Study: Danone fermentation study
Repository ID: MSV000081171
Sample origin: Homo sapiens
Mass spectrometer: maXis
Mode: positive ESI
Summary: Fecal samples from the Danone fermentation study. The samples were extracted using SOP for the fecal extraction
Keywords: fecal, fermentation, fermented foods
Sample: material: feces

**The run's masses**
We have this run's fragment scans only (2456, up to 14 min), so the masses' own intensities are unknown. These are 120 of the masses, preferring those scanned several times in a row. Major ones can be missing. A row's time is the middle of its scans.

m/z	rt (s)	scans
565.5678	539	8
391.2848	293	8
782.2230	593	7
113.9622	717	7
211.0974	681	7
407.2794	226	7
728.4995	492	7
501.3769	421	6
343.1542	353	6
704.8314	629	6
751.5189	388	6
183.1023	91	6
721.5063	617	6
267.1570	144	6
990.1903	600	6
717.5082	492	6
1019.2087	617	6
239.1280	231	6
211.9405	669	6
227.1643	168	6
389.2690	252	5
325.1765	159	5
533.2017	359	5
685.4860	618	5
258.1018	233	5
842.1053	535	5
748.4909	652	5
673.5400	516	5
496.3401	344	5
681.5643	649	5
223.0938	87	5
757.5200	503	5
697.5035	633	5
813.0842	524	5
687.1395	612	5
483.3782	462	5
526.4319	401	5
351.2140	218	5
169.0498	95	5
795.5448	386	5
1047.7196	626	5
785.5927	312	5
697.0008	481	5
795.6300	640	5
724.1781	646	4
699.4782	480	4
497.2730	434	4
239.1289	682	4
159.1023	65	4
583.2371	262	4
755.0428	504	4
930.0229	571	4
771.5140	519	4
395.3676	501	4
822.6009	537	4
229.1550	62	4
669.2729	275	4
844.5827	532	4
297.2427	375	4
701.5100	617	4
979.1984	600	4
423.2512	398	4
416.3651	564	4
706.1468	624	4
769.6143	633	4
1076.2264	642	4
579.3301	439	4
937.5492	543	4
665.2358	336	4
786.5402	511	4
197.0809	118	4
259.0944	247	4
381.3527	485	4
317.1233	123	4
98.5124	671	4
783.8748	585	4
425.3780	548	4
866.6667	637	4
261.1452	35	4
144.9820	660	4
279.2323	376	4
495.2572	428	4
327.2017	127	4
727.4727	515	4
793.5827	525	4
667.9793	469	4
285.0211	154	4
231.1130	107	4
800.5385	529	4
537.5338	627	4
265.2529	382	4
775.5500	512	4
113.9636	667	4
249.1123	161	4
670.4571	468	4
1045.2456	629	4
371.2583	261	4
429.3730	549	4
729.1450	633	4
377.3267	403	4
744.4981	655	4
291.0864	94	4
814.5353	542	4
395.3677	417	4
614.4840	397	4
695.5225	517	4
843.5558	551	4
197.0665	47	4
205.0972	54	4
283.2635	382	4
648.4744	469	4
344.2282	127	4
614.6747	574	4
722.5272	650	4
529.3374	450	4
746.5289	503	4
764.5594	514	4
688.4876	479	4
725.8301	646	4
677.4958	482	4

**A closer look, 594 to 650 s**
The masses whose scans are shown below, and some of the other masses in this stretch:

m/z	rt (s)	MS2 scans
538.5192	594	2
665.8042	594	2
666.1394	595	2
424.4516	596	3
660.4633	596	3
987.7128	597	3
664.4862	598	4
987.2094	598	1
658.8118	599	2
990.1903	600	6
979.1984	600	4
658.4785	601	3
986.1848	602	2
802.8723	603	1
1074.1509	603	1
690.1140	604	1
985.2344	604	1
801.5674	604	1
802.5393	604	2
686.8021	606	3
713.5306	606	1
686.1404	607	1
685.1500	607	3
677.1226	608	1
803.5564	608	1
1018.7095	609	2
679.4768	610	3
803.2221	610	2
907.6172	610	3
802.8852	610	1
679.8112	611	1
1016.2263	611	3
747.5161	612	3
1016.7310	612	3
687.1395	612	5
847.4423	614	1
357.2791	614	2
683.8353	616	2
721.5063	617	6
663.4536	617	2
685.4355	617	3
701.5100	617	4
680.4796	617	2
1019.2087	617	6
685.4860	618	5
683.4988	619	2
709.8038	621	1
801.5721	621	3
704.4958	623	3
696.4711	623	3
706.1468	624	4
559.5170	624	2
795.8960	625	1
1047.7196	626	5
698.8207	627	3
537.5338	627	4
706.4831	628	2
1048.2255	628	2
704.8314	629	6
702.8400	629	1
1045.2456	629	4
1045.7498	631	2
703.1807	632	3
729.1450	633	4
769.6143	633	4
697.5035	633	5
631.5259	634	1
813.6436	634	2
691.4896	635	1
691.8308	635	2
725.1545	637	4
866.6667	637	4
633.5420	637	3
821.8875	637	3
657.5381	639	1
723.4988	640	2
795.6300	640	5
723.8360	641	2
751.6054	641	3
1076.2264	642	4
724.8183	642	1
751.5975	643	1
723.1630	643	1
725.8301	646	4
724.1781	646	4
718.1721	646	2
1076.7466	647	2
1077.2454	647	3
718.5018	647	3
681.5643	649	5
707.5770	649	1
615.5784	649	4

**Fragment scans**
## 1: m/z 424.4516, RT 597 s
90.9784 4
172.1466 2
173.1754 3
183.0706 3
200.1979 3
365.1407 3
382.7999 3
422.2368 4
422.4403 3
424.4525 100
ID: Ion formula probably C28H58NO+. This scan alone may not settle the call.

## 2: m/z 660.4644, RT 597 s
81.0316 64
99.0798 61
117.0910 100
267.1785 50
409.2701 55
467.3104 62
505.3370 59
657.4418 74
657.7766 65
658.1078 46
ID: By mass alone: 117.0910 C6H13O2+. No confident formula. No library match.

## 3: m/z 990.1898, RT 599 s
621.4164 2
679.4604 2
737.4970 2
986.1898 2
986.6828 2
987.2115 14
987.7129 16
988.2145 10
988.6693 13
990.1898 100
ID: No confident formula. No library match.

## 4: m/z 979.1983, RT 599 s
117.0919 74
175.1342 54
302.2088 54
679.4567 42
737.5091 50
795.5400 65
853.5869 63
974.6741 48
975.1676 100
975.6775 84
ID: No confident formula. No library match.

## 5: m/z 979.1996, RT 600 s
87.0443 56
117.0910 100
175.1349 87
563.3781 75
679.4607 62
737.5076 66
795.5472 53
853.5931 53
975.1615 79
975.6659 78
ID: By mass alone: 117.0910 C6H13O2+, 87.0443 C4H7O2+. No confident formula. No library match.

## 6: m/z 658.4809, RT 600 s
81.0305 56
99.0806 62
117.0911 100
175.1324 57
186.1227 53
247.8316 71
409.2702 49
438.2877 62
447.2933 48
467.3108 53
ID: By mass alone: 117.0911 C6H13O2+, 99.0806 C6H11O+. No confident formula. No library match.

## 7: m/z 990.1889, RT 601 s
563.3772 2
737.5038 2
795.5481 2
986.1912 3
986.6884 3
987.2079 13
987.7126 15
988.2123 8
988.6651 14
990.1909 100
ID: No confident formula. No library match.

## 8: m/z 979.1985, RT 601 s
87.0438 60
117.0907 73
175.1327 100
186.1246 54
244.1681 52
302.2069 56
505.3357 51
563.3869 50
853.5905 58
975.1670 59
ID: By mass alone: 117.0907 C6H13O2+, 87.0438 C4H7O2+. No confident formula. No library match.

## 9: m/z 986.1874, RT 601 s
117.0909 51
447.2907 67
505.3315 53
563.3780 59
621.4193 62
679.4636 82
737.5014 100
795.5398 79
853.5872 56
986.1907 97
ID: By mass alone: 117.0909 C6H13O2+. No confident formula. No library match.

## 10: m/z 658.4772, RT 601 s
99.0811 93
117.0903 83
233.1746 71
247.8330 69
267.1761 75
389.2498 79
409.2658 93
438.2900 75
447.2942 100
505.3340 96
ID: No confident formula. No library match.

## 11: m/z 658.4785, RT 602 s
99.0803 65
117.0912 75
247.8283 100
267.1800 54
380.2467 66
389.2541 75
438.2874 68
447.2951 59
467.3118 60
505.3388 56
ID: By mass alone: 117.0912 C6H13O2+, 99.0803 C6H11O+. No confident formula. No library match.

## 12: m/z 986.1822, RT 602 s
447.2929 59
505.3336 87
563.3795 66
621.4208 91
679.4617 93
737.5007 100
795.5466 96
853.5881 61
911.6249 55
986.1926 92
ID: No confident formula. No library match.

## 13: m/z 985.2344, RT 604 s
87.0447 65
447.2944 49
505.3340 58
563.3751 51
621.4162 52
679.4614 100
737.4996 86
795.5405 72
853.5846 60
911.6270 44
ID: By mass alone: 87.0447 C4H7O2+. No confident formula. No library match.

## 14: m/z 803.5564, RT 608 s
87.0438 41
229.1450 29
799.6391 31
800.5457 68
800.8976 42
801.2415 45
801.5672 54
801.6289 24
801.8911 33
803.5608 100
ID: By mass alone: 87.0438 C4H7O2+. No confident formula. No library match.

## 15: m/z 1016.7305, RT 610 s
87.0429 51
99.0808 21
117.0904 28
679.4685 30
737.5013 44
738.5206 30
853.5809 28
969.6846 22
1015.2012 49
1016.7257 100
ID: By mass alone: 99.0808 C6H11O+. No confident formula. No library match.

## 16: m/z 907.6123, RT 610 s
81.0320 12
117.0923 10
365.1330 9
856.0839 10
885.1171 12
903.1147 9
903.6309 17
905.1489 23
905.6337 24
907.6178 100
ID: No confident formula. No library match.

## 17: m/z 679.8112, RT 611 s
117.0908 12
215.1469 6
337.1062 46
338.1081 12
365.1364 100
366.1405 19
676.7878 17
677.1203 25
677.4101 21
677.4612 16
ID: By mass alone: 117.0908 C6H13O2+. No confident formula. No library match.

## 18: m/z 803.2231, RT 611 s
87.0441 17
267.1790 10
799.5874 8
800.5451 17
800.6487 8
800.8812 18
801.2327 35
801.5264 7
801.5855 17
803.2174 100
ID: By mass alone: 87.0441 C4H7O2+. No confident formula. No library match.

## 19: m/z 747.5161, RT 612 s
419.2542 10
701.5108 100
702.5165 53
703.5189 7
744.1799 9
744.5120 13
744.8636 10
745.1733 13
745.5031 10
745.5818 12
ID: Losses from the precursor: CH2O2 to 701.5108. Ranked ion formulas (unconfirmed): C42H71N2O9+ 0.29. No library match.

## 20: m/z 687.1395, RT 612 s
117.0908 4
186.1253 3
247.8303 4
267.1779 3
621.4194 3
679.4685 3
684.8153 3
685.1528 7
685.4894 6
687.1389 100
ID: By mass alone: 117.0908 C6H13O2+. No confident formula. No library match.

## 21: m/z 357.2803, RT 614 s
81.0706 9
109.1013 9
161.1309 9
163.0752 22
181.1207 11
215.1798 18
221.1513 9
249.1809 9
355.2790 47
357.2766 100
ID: By mass alone: 109.1013 C8H13+. No confident formula. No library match.

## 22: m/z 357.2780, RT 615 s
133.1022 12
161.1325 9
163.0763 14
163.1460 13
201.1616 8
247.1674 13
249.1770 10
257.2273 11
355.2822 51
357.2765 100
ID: By mass alone: 161.1325 C12H17+. No confident formula. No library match.

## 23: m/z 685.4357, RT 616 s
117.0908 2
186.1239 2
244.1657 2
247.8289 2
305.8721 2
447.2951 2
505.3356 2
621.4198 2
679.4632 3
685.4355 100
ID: Ion formula probably C42H63NaO4P+. This ion alone may not settle the call.

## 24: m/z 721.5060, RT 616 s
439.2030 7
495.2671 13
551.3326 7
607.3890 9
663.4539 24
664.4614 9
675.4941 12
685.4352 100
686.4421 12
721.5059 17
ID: Ion formula probably C44H70N2O4P+. This ion alone may not settle the call. Some main peaks are unassigned, so the spectrum may be mixed.

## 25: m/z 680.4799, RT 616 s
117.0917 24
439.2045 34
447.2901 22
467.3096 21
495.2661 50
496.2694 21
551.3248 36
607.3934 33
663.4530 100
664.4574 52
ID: [M+NH4]+ of C42H63O4P, probably Tris(2,4-di-tert-butylphenyl)phosphate, CC(C)(C)c1ccc(OP(=O)(Oc2ccc(C(C)(C)C)cc2C(C)(C)C)Oc2ccc(C(C)(C)C)cc2C(C)(C)C)c(C(C)(C)C)c1.

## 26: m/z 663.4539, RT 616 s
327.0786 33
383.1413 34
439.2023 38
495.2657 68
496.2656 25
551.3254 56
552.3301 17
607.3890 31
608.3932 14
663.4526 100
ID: Elutes with scan 25, and the two masses fit one molecule, C42H63O4P, as [M+NH4]+ there and [M+H]+ here. [M+H]+ of Tris(2,4-di-tert-butylphenyl)phosphate (C42H63O4P); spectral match. c1(OP(=O)(Oc2ccc(C(C)(C)C)cc2C(C)(C)C)Oc2ccc(C(C)(C)C)cc2C(C)(C)C)ccc(C(C)(C)C)cc1C(C)(C)C. Class: Organic phosphoric acids and derivatives.
Peaks:
327.0786 = C18H16O4P+
383.1413 = C22H24O4P+
439.2023 = C26H32O4P+
495.2657 = C30H40O4P+

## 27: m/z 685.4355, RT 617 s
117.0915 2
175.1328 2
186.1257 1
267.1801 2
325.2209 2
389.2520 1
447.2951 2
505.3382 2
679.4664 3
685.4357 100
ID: Elutes with scan 25, and together they fit one molecule, C42H63O4P, as [M+NH4]+ there and [M+Na]+ here. The ion is then C42H63NaO4P+.

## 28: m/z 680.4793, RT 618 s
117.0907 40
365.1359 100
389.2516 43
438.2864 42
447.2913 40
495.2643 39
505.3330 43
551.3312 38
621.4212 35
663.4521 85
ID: Ion formula probably C42H67NO4P+. This scan alone may not settle the call.

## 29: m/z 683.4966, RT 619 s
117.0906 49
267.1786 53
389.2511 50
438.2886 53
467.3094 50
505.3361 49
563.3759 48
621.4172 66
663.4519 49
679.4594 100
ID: No confident formula. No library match.

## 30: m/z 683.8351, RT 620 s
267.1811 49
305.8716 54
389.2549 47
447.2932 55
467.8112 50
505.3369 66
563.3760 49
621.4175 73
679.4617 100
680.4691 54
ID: No confident formula. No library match.

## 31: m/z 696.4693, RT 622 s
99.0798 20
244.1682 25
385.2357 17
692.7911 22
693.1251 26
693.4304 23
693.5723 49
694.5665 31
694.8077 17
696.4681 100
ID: No confident formula. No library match.

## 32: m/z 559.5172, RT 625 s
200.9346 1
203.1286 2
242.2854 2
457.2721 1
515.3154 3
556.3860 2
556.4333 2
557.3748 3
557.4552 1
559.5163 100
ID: Ion formula probably C34H68N2NaO2+. This ion alone may not settle the call.

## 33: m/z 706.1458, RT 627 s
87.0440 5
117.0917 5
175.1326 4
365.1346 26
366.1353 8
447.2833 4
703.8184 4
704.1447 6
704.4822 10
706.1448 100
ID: By mass alone: 117.0917 C6H13O2+, 87.0440 C4H7O2+. No confident formula. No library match.

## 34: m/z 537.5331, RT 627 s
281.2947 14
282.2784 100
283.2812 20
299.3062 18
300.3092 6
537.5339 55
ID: [M+H]+ of C34H68N2O2; a weak lead is N-[2-(hexadecanoylamino)ethyl]hexadecanamide, CCCCCCCCCCCCCCCC(=O)NCCNC(=O)CCCCCCCCCCCCCCC or something close to it. Estimated probability 0.68. Likely class: Fatty Acyls.
Peaks:
281.2947 = C18H37N2+
282.2784 = C18H36NO+
299.3062 = C18H39N2O+
537.5339 = C34H69N2O2+ (precursor)

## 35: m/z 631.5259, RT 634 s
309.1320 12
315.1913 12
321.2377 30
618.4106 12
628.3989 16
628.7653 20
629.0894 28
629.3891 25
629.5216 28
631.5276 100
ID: Ion formula probably C38H72NaO5+. This scan alone may not settle the call.

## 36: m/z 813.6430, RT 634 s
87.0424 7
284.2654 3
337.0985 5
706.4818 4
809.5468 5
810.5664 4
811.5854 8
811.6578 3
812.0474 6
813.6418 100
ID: No confident formula. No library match.

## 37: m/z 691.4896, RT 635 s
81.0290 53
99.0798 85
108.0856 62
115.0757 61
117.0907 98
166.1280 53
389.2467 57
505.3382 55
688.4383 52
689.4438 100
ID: By mass alone: 117.0907 C6H13O2+, 115.0757 C6H11O2+. No confident formula. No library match.

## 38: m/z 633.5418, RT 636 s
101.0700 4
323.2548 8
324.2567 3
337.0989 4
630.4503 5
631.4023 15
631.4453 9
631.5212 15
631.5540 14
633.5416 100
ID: Ion formula probably C38H74NaO5+. This ion alone may not settle the call.

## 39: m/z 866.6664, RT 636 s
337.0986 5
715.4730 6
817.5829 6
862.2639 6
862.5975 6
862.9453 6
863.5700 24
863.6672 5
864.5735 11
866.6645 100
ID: No confident formula. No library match.

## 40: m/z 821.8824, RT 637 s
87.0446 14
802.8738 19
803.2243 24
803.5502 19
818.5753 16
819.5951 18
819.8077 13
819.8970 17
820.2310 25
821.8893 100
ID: By mass alone: 87.0446 C4H7O2+. No confident formula. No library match.

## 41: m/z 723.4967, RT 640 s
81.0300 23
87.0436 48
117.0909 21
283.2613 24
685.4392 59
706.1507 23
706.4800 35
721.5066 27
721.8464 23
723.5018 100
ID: By mass alone: 117.0909 C6H13O2+, 87.0436 C4H7O2+. No confident formula. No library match.

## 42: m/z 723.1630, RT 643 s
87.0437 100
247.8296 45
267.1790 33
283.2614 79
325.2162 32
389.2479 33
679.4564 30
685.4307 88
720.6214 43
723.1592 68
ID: By mass alone: 87.0437 C4H7O2+. No confident formula. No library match.

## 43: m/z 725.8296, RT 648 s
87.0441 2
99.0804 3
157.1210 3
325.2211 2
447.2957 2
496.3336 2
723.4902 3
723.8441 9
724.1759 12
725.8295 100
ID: By mass alone: 99.0804 C6H11O+, 87.0441 C4H7O2+. No confident formula. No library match.

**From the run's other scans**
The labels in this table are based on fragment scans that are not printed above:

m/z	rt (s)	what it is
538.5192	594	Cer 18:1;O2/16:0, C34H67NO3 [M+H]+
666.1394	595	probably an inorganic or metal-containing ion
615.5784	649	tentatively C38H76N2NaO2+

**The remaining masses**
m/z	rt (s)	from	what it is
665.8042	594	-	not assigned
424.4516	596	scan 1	tentatively C28H58NO+
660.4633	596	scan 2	not assigned
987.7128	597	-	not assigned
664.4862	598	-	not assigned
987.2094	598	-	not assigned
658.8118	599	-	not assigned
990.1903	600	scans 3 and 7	not assigned
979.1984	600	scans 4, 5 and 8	not assigned
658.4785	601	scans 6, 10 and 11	not assigned
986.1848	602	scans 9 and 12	not assigned
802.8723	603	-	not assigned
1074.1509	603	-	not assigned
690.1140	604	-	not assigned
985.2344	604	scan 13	not assigned
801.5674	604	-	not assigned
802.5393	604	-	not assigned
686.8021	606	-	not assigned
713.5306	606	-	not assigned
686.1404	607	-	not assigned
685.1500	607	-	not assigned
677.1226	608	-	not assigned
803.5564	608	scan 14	not assigned
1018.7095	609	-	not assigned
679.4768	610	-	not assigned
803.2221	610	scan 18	not assigned
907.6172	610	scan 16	not assigned
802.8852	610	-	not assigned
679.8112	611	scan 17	not assigned
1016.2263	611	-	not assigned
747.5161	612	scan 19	not assigned
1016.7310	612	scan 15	not assigned
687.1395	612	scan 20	not assigned
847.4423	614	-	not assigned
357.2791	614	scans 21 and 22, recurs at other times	not assigned (perhaps background, or a peak's tail)
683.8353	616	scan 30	not assigned
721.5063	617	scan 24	tentatively C44H70N2O4P+ (the spectrum may be mixed)
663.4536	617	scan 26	putatively Tris(2,4-di-tert-butylphenyl)phosphate, C42H63O4P [M+H]+, usually a lab contaminant
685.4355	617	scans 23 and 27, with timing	probably [M+Na]+ of the molecule that gives 663.4536 (putatively Tris(2,4-di-tert-butylphenyl)phosphate), usually a lab contaminant
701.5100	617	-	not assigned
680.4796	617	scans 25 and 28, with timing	probably [M+NH4]+ of the molecule that gives 663.4536 (putatively Tris(2,4-di-tert-butylphenyl)phosphate), usually a lab contaminant
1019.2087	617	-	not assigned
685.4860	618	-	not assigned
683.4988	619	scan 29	not assigned
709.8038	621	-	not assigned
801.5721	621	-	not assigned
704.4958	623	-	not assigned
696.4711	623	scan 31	not assigned
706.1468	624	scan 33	not assigned
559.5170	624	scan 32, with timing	probably [M+Na]+ of the molecule that gives 537.5338 (tentatively N-[2-(hexadecanoylamino)ethyl]hexadecanamide or an isomer), usually a lab contaminant
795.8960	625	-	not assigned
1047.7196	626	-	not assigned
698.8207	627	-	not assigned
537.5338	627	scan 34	tentatively N-[2-(hexadecanoylamino)ethyl]hexadecanamide or an isomer, C34H68N2O2 [M+H]+, usually a lab contaminant
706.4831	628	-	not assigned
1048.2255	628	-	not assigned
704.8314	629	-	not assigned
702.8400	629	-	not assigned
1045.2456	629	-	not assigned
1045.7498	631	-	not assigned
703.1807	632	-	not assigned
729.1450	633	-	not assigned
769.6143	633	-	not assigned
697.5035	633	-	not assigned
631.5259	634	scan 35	tentatively C38H72NaO5+
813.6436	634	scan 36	not assigned
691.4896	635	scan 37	not assigned
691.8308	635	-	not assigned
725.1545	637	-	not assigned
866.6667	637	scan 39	not assigned
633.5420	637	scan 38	tentatively C38H74NaO5+
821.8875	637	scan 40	not assigned
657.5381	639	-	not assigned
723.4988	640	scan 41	not assigned
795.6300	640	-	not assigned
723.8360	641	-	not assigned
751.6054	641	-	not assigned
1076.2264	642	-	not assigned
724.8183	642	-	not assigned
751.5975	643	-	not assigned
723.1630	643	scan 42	not assigned
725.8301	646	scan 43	not assigned
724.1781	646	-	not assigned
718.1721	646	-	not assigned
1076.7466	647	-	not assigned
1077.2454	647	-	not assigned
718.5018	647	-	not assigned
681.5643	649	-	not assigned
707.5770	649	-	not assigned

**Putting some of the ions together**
- At 617 s, 3 masses probably come from one molecule, putatively Tris(2,4-di-tert-butylphenyl)phosphate (C42H63O4P), usually a lab contaminant: 663.4536 [M+H]+, 685.4355 [M+Na]+ and 680.4796 [M+NH4]+.
- At 627 s, 2 masses probably come from one molecule, tentatively N-[2-(hexadecanoylamino)ethyl]hexadecanamide or an isomer (C34H68N2O2), usually a lab contaminant: 537.5338 [M+H]+ and 559.5170 [M+Na]+.